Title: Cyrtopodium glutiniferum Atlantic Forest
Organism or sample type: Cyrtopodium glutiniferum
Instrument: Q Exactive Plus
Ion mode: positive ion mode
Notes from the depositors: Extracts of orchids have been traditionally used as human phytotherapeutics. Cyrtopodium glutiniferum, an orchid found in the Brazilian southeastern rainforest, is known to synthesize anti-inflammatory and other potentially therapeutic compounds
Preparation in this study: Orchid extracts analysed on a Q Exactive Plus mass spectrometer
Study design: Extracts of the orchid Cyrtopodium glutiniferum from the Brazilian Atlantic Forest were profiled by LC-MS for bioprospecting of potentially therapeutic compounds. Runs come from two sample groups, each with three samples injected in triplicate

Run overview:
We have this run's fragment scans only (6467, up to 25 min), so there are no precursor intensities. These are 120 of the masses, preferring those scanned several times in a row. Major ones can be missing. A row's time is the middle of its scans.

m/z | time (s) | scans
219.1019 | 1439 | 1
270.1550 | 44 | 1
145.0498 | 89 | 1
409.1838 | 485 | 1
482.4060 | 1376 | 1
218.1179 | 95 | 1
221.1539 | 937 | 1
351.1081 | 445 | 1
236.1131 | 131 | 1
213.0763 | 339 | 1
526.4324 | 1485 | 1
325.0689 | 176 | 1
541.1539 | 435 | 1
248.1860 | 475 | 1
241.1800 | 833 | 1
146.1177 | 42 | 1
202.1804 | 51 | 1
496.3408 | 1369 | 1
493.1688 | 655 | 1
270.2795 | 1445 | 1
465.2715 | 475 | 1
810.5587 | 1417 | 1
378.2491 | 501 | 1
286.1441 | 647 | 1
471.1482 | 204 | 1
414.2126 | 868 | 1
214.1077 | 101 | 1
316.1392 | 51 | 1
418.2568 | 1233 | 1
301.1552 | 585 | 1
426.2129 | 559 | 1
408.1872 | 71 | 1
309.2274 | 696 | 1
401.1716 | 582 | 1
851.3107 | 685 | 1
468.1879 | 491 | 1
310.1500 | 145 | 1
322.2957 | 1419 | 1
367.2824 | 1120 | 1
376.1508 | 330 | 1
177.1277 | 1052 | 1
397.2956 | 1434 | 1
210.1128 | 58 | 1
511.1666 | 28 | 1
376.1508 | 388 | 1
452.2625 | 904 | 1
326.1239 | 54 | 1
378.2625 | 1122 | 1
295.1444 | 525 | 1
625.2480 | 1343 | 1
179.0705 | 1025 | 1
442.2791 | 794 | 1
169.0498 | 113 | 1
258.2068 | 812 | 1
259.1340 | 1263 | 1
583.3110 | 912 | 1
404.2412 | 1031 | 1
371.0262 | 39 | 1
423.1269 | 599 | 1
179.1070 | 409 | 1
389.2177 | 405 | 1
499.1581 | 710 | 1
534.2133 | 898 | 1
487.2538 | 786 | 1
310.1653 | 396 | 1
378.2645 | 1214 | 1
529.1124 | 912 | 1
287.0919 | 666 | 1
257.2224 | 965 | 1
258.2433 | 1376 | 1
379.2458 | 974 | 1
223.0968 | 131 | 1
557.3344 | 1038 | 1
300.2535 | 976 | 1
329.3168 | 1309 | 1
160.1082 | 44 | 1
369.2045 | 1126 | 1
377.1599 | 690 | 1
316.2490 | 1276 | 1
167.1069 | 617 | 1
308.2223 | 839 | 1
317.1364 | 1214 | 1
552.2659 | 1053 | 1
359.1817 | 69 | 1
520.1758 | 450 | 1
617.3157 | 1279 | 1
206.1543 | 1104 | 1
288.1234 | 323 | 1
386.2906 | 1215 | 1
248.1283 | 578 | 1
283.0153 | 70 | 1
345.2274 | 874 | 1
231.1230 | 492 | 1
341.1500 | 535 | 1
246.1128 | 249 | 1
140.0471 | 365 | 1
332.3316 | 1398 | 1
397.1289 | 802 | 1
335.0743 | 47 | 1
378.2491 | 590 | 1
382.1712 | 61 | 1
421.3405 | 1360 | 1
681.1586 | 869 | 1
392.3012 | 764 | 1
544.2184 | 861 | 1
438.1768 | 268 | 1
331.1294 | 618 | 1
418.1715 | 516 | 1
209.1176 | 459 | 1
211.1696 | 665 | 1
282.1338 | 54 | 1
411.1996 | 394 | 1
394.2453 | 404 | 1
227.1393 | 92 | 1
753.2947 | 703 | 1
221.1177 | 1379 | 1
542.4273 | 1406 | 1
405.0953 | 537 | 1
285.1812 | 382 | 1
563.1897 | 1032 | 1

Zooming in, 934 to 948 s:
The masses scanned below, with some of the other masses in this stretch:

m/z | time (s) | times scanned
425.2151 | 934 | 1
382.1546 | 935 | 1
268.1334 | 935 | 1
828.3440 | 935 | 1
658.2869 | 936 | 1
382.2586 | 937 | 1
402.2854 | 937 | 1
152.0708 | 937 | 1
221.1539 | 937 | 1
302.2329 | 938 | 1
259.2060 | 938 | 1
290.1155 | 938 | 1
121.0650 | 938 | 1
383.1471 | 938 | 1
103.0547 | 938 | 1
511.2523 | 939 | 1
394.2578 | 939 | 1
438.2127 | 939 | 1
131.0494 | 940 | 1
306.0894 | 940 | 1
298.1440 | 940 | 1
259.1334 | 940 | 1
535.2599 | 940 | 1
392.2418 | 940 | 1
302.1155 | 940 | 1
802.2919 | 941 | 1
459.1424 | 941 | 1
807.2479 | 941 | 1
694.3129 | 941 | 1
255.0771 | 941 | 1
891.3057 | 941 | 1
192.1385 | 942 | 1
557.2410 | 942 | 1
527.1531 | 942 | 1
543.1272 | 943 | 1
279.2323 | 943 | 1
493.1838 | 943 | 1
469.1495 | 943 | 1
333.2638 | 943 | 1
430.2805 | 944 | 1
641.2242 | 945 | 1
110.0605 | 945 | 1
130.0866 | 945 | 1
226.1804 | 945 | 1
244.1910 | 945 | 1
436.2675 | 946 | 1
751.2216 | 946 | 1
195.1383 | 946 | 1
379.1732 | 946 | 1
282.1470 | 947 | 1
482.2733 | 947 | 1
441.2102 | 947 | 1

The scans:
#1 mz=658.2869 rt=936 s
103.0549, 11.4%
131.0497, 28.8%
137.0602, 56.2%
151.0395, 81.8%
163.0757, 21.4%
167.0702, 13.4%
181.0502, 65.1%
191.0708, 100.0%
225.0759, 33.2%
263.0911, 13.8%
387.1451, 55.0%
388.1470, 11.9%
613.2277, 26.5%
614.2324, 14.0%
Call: C34H44NO12+; most likely C34H40O12 as [M+NH4]+. No structure assigned. Likely class: Furanoid lignans.
Peak assignments: 387.1451 C21H23O7+ | 225.0759 C11H13O5+ | 191.0708 C11H11O3+ | 181.0502 C9H9O4+ | 167.0702 C9H11O3+ | 163.0757 C10H11O2+ | 151.0395 C8H7O3+ | 137.0602 C8H9O2+ | 131.0497 C9H7O+ | 103.0549 C8H7+

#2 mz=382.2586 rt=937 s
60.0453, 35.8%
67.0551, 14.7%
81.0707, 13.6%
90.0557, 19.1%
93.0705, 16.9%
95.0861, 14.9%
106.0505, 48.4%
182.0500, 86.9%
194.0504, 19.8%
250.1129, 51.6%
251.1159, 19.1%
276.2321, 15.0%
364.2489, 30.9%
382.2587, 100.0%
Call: Ion formula probably C21H36NO5+. This scan alone may not settle the call.
Peak assignments: 382.2587 C21H36NO5+ (precursor) | 106.0505 C3H8NO3+ | 95.0861 C7H11+ | 93.0705 C7H9+ | 90.0557 C3H8NO2+ | 81.0707 C6H9+ | 67.0551 C5H7+ | 60.0453 C2H6NO+

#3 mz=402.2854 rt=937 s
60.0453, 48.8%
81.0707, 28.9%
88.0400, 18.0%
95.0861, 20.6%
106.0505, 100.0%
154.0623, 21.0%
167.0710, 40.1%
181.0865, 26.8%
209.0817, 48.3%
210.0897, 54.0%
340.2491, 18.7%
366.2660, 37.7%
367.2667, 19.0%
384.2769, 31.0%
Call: C21H40NO6+; most likely C21H39NO6 as [M+H]+. No structure assigned.
Peak assignments: 384.2769 C21H38NO5+ loss of H2O | 366.2660 C21H36NO4+ loss of 2 H2O | 340.2491 C19H34NO4+ loss of C2H6O2 | 210.0897 C11H14O4+• | 209.0817 C11H13O4+ | 181.0865 C10H13O3+ | 167.0710 C9H11O3+ | 154.0623 C8H10O3+• | 106.0505 C3H8NO3+ | 95.0861 C7H11+ | 88.0400 C3H6NO2+ | 81.0707 C6H9+ | 60.0453 C2H6NO+

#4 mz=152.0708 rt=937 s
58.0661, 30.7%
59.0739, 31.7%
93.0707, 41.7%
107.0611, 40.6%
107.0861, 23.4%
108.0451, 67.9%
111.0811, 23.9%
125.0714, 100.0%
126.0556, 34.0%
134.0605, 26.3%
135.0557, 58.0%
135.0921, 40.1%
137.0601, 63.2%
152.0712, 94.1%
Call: Ion formula C8H10NO2+; adduct and structure open. May be an in-source fragment.

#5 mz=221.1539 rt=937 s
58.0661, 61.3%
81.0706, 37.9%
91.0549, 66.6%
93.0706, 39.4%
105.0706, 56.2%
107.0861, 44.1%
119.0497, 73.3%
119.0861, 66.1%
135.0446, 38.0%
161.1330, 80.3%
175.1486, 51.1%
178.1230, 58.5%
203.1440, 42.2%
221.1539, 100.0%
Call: Ion formula C14H21O2+; adduct and structure open.
Peak assignments: 221.1539 C14H21O2+ (precursor) | 203.1440 C14H19O+ loss of H2O | 175.1486 C13H19+ loss of CH2O2 | 161.1330 C12H17+ loss of C2H4O2 | 135.0446 C8H7O2+ loss of C6H14 | 119.0861 C9H11+ | 119.0497 C8H7O+ | 107.0861 C8H11+ | 105.0706 C8H9+ | 93.0706 C7H9+ | 91.0549 C7H7+ | 81.0706 C6H9+

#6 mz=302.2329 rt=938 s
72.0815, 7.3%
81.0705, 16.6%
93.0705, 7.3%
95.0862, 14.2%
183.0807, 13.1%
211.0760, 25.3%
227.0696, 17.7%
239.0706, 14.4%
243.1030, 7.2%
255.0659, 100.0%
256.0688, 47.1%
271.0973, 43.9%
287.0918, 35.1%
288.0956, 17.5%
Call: By mass alone: 95.0862 C7H11+, 93.0705 C7H9+, 81.0705 C6H9+, 72.0815 C4H10N+.

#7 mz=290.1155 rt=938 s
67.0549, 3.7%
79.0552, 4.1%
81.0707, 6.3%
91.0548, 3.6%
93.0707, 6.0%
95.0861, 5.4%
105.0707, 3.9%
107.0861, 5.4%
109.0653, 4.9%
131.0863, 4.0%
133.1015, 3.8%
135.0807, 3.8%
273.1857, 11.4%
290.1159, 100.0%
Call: Ion formula C17H17NNaO2+; adduct and structure open. Likely class: Cinnamic acids and derivatives. Another ion of the same compound would help confirm this.
Peak assignments: 290.1159 C17H17NNaO2+ (precursor) | 135.0807 C9H11O+ | 133.1015 C10H13+ | 131.0863 C10H11+ | 109.0653 C7H9O+ | 107.0861 C8H11+ | 105.0707 C8H9+ | 95.0861 C7H11+ | 93.0707 C7H9+ | 91.0548 C7H7+ | 81.0707 C6H9+ | 79.0552 C6H7+ | 67.0549 C5H7+

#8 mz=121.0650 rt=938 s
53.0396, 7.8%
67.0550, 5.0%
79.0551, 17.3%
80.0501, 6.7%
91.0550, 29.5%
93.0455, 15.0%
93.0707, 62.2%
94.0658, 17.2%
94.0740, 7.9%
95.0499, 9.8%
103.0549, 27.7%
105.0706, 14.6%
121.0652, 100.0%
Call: Ion formula C8H9O+; adduct and structure open. Likely class: Benzene and substituted derivatives.
Peak assignments: 121.0652 C8H9O+ (precursor) | 103.0549 C8H7+ loss of H2O | 95.0499 C6H7O+ loss of C2H2 | 93.0707 C7H9+ loss of CO | 91.0550 C7H7+ loss of CH2O | 79.0551 C6H7+ loss of C2H2O | 67.0550 C5H7+ loss of C3H2O | 53.0396 C4H5+ loss of C4H4O

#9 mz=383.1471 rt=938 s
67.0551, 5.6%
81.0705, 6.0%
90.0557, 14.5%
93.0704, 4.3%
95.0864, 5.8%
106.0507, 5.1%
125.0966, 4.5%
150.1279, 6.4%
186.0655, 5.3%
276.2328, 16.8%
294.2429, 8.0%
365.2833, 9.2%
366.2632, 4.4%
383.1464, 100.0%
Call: C20H24NaO6+; most likely C20H24O6 as [M+Na]+. No structure assigned.

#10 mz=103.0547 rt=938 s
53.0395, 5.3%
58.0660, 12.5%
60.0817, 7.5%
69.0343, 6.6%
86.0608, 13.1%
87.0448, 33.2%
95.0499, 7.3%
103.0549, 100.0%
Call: Ion formula C8H7+; adduct and structure open. May be an in-source fragment.

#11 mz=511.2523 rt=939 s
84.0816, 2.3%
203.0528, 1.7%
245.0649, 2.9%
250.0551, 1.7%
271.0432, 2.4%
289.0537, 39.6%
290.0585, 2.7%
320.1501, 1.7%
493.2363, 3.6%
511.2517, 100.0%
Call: C24H40NaO10+; most likely C24H40O10 as [M+Na]+. No structure assigned.
Peak assignments: 511.2517 C24H40NaO10+ (precursor) | 289.0537 C9H14NaO9+ | 271.0432 C9H12NaO8+ | 245.0649 C8H14NaO7+ | 203.0528 C6H12NaO6+

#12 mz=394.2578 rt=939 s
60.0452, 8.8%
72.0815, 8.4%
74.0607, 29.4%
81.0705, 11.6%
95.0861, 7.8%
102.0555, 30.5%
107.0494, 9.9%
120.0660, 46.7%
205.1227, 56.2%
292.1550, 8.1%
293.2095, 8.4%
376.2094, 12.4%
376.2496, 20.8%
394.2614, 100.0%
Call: Ion formula probably C22H36NO5+.
Peak assignments: 394.2614 C22H36NO5+ (precursor) | 376.2496 C22H34NO4+ loss of H2O | 292.1550 C16H22NO4+ | 205.1227 C13H17O2+ | 120.0660 C4H10NO3+ | 107.0494 C7H7O+ | 102.0555 C4H8NO2+ | 95.0861 C7H11+ | 81.0705 C6H9+ | 74.0607 C3H8NO+ | 72.0815 C4H10N+ | 60.0452 C2H6NO+

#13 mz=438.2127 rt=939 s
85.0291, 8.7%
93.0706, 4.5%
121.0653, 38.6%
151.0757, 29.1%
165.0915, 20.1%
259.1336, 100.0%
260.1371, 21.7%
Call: C22H32NO8+; most likely C22H28O8 as [M+NH4]+. No structure assigned. Likely class: Stilbenes.
Structure candidates for C22H28O8 [M+NH4]+, most likely first: COc1cc(CCc2cccc(OC3OC(CO)C(O)C(O)C3O)c2)cc(OC)c1 (in silico): 0.06 | COc1ccc(CCc2cccc(OC3OC(CO)C(O)C(O)C3O)c2)cc1OC: 0.06 | not listed: 0.88
Peak assignments: 259.1336 C16H19O3+ | 165.0915 C10H13O2+ | 151.0757 C9H11O2+ | 121.0653 C8H9O+ | 93.0706 C7H9+ | 85.0291 C4H5O2+

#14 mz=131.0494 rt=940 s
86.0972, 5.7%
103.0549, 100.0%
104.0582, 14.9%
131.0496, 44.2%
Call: Ion formula C9H7O+; adduct and structure open. This scan alone may not settle the call.
Peak assignments: 131.0496 C9H7O+ (precursor) | 103.0549 C8H7+ loss of CO

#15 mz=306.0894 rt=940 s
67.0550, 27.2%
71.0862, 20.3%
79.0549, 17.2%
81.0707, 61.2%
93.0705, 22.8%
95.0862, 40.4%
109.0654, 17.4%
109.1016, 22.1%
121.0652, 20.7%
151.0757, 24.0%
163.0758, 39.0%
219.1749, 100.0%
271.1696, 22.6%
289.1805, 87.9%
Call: Ion formula probably C17H17KNO2+. Another ion of the same compound would help confirm this.
Peak assignments: 163.0758 C10H11O2+ | 151.0757 C9H11O2+ | 121.0652 C8H9O+ | 109.1016 C8H13+ | 109.0654 C7H9O+ | 95.0862 C7H11+ | 93.0705 C7H9+ | 81.0707 C6H9+ | 79.0549 C6H7+ | 71.0862 C5H11+ | 67.0550 C5H7+

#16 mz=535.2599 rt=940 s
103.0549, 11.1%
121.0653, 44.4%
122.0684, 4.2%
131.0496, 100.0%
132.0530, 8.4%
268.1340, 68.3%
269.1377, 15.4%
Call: Ion formula C34H35N2O4+; adduct and structure open.
Peak assignments: 268.1340 C17H18NO2+ | 131.0496 C9H7O+ | 121.0653 C8H9O+ | 103.0549 C8H7+

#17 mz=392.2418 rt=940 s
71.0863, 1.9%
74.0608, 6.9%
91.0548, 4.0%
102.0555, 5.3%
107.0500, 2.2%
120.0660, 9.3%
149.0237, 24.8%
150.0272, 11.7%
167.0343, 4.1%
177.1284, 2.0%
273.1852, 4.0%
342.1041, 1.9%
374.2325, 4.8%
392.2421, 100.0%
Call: Mass differences fit H2O to 374.2325. By mass alone: 149.0237 C8H5O3+, 120.0660 C4H10NO3+, 107.0500 C7H7O+, 102.0555 C4H8NO2+, 91.0548 C7H7+, 74.0608 C3H8NO+, 71.0863 C5H11+. Possible markers: 149.0237 (phthalate), 91.0548 (benzyl or tropylium).

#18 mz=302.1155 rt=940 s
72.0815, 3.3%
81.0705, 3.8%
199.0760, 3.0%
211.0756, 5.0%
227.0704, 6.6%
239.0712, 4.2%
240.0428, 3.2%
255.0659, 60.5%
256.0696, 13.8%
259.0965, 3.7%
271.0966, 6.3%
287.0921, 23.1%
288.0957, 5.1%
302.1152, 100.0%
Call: Reads as metal adduct ion.

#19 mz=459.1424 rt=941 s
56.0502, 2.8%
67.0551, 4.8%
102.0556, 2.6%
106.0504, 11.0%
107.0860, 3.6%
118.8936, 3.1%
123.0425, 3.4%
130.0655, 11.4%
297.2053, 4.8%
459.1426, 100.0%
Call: Comes out with scan 13, and together they fit one molecule, C22H28O8, as [M+NH4]+ there and [M+K]+ here. So this ion is probably C22H28KO8+.

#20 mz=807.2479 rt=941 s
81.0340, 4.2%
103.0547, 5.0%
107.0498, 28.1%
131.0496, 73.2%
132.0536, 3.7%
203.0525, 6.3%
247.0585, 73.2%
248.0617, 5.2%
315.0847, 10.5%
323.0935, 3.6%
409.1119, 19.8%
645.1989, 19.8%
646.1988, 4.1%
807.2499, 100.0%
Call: Ion formula probably C39H44NaO17+.
Peak assignments: 807.2499 C39H44NaO17+ (precursor) | 409.1119 C17H22NaO10+ | 323.0935 C19H15O5+ | 315.0847 C15H16NaO6+ | 247.0585 C11H12NaO5+ | 131.0496 C9H7O+ | 107.0498 C7H7O+ | 103.0547 C8H7+ | 81.0340 C5H5O+

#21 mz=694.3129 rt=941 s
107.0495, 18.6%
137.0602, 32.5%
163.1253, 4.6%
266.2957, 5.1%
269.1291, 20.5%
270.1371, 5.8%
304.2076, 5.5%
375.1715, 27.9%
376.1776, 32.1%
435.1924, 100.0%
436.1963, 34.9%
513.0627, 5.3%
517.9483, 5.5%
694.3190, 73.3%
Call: Tentative formulas, best first: C36H50NNaO9P+, score 0.14. By mass alone: 107.0495 C7H7O+.

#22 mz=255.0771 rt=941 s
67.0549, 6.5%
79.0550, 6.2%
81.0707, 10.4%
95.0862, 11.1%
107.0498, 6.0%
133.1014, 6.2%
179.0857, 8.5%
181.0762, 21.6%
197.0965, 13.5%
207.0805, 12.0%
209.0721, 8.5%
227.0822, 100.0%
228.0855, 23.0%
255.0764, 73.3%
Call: C14H11N2O3+; most likely C14H10N2O3 as [M+H]+. No structure assigned.
Peak assignments: 255.0764 C14H11N2O3+ (precursor) | 227.0822 C13H11N2O2+ loss of CO | 209.0721 C13H9N2O+ loss of CH2O2 | 181.0762 C12H9N2+ loss of C2H2O3 | 107.0498 C7H7O+ | 79.0550 C6H7+

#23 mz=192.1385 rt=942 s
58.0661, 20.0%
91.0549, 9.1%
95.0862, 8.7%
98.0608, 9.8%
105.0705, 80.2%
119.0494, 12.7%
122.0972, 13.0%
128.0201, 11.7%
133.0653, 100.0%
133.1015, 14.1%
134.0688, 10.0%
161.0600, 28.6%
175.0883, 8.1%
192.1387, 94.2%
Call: Ion formula C12H18NO+; adduct and structure open.
Peak assignments: 192.1387 C12H18NO+ (precursor) | 133.1015 C10H13+ loss of C2H5NO | 133.0653 C9H9O+ loss of C3H9N | 122.0972 C8H12N+ loss of C4H6O | 119.0494 C8H7O+ loss of C4H11N | 105.0705 C8H9+ loss of C4H9NO | 98.0608 C5H8NO+ loss of C7H10 | 95.0862 C7H11+ loss of C5H7NO | 91.0549 C7H7+ | 58.0661 C3H8N+

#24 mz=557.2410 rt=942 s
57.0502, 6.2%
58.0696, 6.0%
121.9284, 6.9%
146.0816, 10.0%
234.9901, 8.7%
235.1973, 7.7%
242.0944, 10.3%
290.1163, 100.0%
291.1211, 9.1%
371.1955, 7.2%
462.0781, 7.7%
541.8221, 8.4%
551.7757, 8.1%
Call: Ion formula C34H34N2NaO4+; adduct and structure open. Another ion of the same compound would help confirm this.
Peak assignments: 290.1163 C17H17NNaO2+ | 242.0944 C16H13NNa+ | 146.0816 C6H12NO3+

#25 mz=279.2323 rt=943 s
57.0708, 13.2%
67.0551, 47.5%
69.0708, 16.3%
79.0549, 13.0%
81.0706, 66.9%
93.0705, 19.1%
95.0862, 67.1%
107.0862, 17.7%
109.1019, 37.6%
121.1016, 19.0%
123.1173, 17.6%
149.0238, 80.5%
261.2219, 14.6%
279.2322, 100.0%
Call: Ion formula C18H31O2+; adduct and structure open. Likely class: Fatty Acyls.
Peak assignments: 279.2322 C18H31O2+ (precursor) | 261.2219 C18H29O+ loss of H2O | 123.1173 C9H15+ | 121.1016 C9H13+ | 109.1019 C8H13+ | 107.0862 C8H11+ | 95.0862 C7H11+ | 93.0705 C7H9+ | 81.0706 C6H9+ | 79.0549 C6H7+ | 69.0708 C5H9+ | 67.0551 C5H7+ | 57.0708 C4H9+

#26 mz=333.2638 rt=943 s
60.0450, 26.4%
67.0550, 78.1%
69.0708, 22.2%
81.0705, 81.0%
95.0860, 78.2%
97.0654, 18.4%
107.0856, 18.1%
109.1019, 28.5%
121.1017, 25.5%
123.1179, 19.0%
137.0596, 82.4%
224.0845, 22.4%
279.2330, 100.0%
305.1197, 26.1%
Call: C18H37O5+; most likely C18H36O5 as [M+H]+. No structure assigned. Likely class: Fatty Acyls.
Peak assignments: 279.2330 C18H31O2+ loss of 3 H2O | 137.0596 C8H9O2+ | 123.1179 C9H15+ | 121.1017 C9H13+ | 109.1019 C8H13+ | 107.0856 C8H11+ | 97.0654 C6H9O+ | 95.0860 C7H11+ | 81.0705 C6H9+ | 69.0708 C5H9+ | 67.0550 C5H7+

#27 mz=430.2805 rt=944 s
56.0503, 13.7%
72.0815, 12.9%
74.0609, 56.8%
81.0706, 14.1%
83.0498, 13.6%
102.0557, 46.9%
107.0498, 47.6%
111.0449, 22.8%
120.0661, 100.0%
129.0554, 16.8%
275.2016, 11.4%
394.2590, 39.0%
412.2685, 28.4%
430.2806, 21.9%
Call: C22H40NO7+; most likely C22H39NO7 as [M+H]+. No structure assigned.
Peak assignments: 430.2806 C22H40NO7+ (precursor) | 129.0554 C6H9O3+ | 120.0661 C4H10NO3+ | 111.0449 C6H7O2+ | 107.0498 C7H7O+ | 102.0557 C4H8NO2+ | 83.0498 C5H7O+ | 81.0706 C6H9+ | 74.0609 C3H8NO+ | 72.0815 C4H10N+ | 56.0503 C3H6N+

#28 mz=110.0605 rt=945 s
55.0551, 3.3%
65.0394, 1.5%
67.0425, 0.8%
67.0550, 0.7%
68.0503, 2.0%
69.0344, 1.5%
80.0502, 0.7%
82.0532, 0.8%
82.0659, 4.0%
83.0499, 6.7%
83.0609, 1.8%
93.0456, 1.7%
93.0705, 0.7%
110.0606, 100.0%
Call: Ion formula C6H8NO+; adduct and structure open.
Peak assignments: 110.0606 C6H8NO+ (precursor) | 83.0499 C5H7O+ loss of HCN | 82.0659 C5H8N+ loss of CO | 80.0502 C5H6N+ loss of CH2O | 69.0344 C4H5O+ loss of C2H3N | 68.0503 C4H6N+ loss of C2H2O | 67.0550 C5H7+ loss of HNCO | 65.0394 C5H5+ loss of CH3NO | 55.0551 C4H7+ loss of C2HNO

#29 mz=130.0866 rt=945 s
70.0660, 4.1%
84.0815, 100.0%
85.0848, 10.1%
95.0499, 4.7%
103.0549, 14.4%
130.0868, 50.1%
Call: C6H12NO2+; most likely C6H11NO2 as [M+H]+. No structure assigned.
Peak assignments: 130.0868 C6H12NO2+ (precursor) | 95.0499 C6H7O+ loss of H2O + NH3 | 84.0815 C5H10N+ loss of CH2O2 | 70.0660 C4H8N+ loss of C2H4O2

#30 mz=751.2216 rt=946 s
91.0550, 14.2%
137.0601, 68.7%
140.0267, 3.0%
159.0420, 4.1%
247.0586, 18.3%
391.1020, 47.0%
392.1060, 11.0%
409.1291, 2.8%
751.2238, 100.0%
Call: C36H40NaO16+; most likely C36H40O16 as [M+Na]+. No structure assigned.
Peak assignments: 751.2238 C36H40NaO16+ (precursor) | 409.1291 C23H21O7+ | 391.1020 C17H20NaO9+ | 247.0586 C11H12NaO5+ | 159.0420 C8H8NaO2+ | 137.0601 C8H9O2+ | 91.0550 C7H7+

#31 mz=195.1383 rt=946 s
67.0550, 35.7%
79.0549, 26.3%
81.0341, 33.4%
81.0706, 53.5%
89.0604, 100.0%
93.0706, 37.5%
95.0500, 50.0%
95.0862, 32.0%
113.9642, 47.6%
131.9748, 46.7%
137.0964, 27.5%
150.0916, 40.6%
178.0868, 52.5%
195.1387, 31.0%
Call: Ion formula C12H19O2+; adduct and structure open. May be an in-source fragment.
Peak assignments: 195.1387 C12H19O2+ (precursor) | 137.0964 C9H13O+ loss of C3H6O | 95.0862 C7H11+ | 95.0500 C6H7O+ | 93.0706 C7H9+ | 81.0706 C6H9+ | 81.0341 C5H5O+ | 79.0549 C6H7+ | 67.0550 C5H7+

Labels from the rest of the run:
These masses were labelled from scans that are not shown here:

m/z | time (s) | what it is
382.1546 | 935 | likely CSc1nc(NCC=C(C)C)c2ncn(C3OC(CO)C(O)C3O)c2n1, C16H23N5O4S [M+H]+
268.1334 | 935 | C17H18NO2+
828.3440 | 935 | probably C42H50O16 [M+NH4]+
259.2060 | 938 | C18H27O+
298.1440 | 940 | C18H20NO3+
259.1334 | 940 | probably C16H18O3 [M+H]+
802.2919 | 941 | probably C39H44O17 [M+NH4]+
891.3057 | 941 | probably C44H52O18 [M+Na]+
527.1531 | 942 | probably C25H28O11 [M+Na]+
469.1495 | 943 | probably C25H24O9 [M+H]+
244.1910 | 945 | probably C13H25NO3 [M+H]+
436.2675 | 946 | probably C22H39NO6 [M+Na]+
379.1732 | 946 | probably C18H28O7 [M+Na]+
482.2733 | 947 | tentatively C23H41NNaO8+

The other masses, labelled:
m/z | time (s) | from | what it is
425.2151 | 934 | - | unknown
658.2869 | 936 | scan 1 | probably C34H40O12 [M+NH4]+
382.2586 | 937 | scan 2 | tentatively C21H36NO5+
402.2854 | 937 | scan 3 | probably C21H39NO6 [M+H]+
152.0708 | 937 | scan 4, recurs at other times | probably C8H10NO2+ (perhaps background, or a peak's tail)
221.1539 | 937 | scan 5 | C14H21O2+
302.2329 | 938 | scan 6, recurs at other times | unknown (perhaps background, or a peak's tail)
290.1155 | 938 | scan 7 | probably C17H17NNaO2+
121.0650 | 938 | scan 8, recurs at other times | C8H9O+ (perhaps background, or a peak's tail)
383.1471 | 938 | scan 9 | probably C20H24O6 [M+Na]+
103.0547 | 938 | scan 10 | probably C8H7+
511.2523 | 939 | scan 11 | probably C24H40O10 [M+Na]+
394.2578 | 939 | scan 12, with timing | probably [M+H-2H2O]+ of the molecule that gives 430.2805 (C22H39NO7)
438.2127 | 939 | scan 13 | probably C22H28O8 [M+NH4]+
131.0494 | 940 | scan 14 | probably C9H7O+
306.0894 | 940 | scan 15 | tentatively C17H17KNO2+
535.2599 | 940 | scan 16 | C34H35N2O4+
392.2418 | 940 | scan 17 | unknown
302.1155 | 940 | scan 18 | probably a metal adduct ion
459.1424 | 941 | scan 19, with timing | probably [M+K]+ of the molecule that gives 438.2127 (C22H28O8)
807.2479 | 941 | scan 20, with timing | probably [M+Na]+ of the molecule that gives 802.2919 (C39H44O17)
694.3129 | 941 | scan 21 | unknown
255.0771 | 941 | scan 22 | probably C14H10N2O3 [M+H]+
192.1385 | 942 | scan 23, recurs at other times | C12H18NO+ (perhaps background, or a peak's tail)
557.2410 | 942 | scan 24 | probably C34H34N2NaO4+
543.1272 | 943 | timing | probably [M+K]+ of the molecule that gives 527.1531 (C25H28O11)
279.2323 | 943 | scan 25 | C18H31O2+
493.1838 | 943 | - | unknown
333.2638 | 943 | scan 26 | probably C18H36O5 [M+H]+
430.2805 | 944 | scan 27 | probably C22H39NO7 [M+H]+
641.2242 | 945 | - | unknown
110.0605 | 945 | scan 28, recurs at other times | C6H8NO+ (perhaps background, or a peak's tail)
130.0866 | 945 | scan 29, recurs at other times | probably C6H11NO2 [M+H]+ (perhaps background, or a peak's tail)
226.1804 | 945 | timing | probably [M+H-H2O]+ of the molecule that gives 244.1910 (C13H25NO3)
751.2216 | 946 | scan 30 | probably C36H40O16 [M+Na]+
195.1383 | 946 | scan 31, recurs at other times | C12H19O2+ (perhaps background, or a peak's tail)
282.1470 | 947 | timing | probably [M+K]+ of the molecule that gives 244.1910 (C13H25NO3)
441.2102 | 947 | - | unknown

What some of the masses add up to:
- At 939 s, 2 masses probably come from one molecule, C22H28O8: 438.2127 [M+NH4]+ and 459.1424 [M+K]+.
- At 941 s, 2 masses probably come from one molecule, C39H44O17: 802.2919 [M+NH4]+ and 807.2479 [M+Na]+.
- At 942 s, 2 masses probably come from one molecule, C25H28O11: 527.1531 [M+Na]+ and 543.1272 [M+K]+.
- At 944 s, 2 masses probably come from one molecule, C22H39NO7: 430.2805 [M+H]+ and 394.2578 [M+H-2H2O]+.
- At 945 s, 3 masses probably come from one molecule, C13H25NO3: 244.1910 [M+H]+, 282.1470 [M+K]+ and 226.1804 [M+H-H2O]+.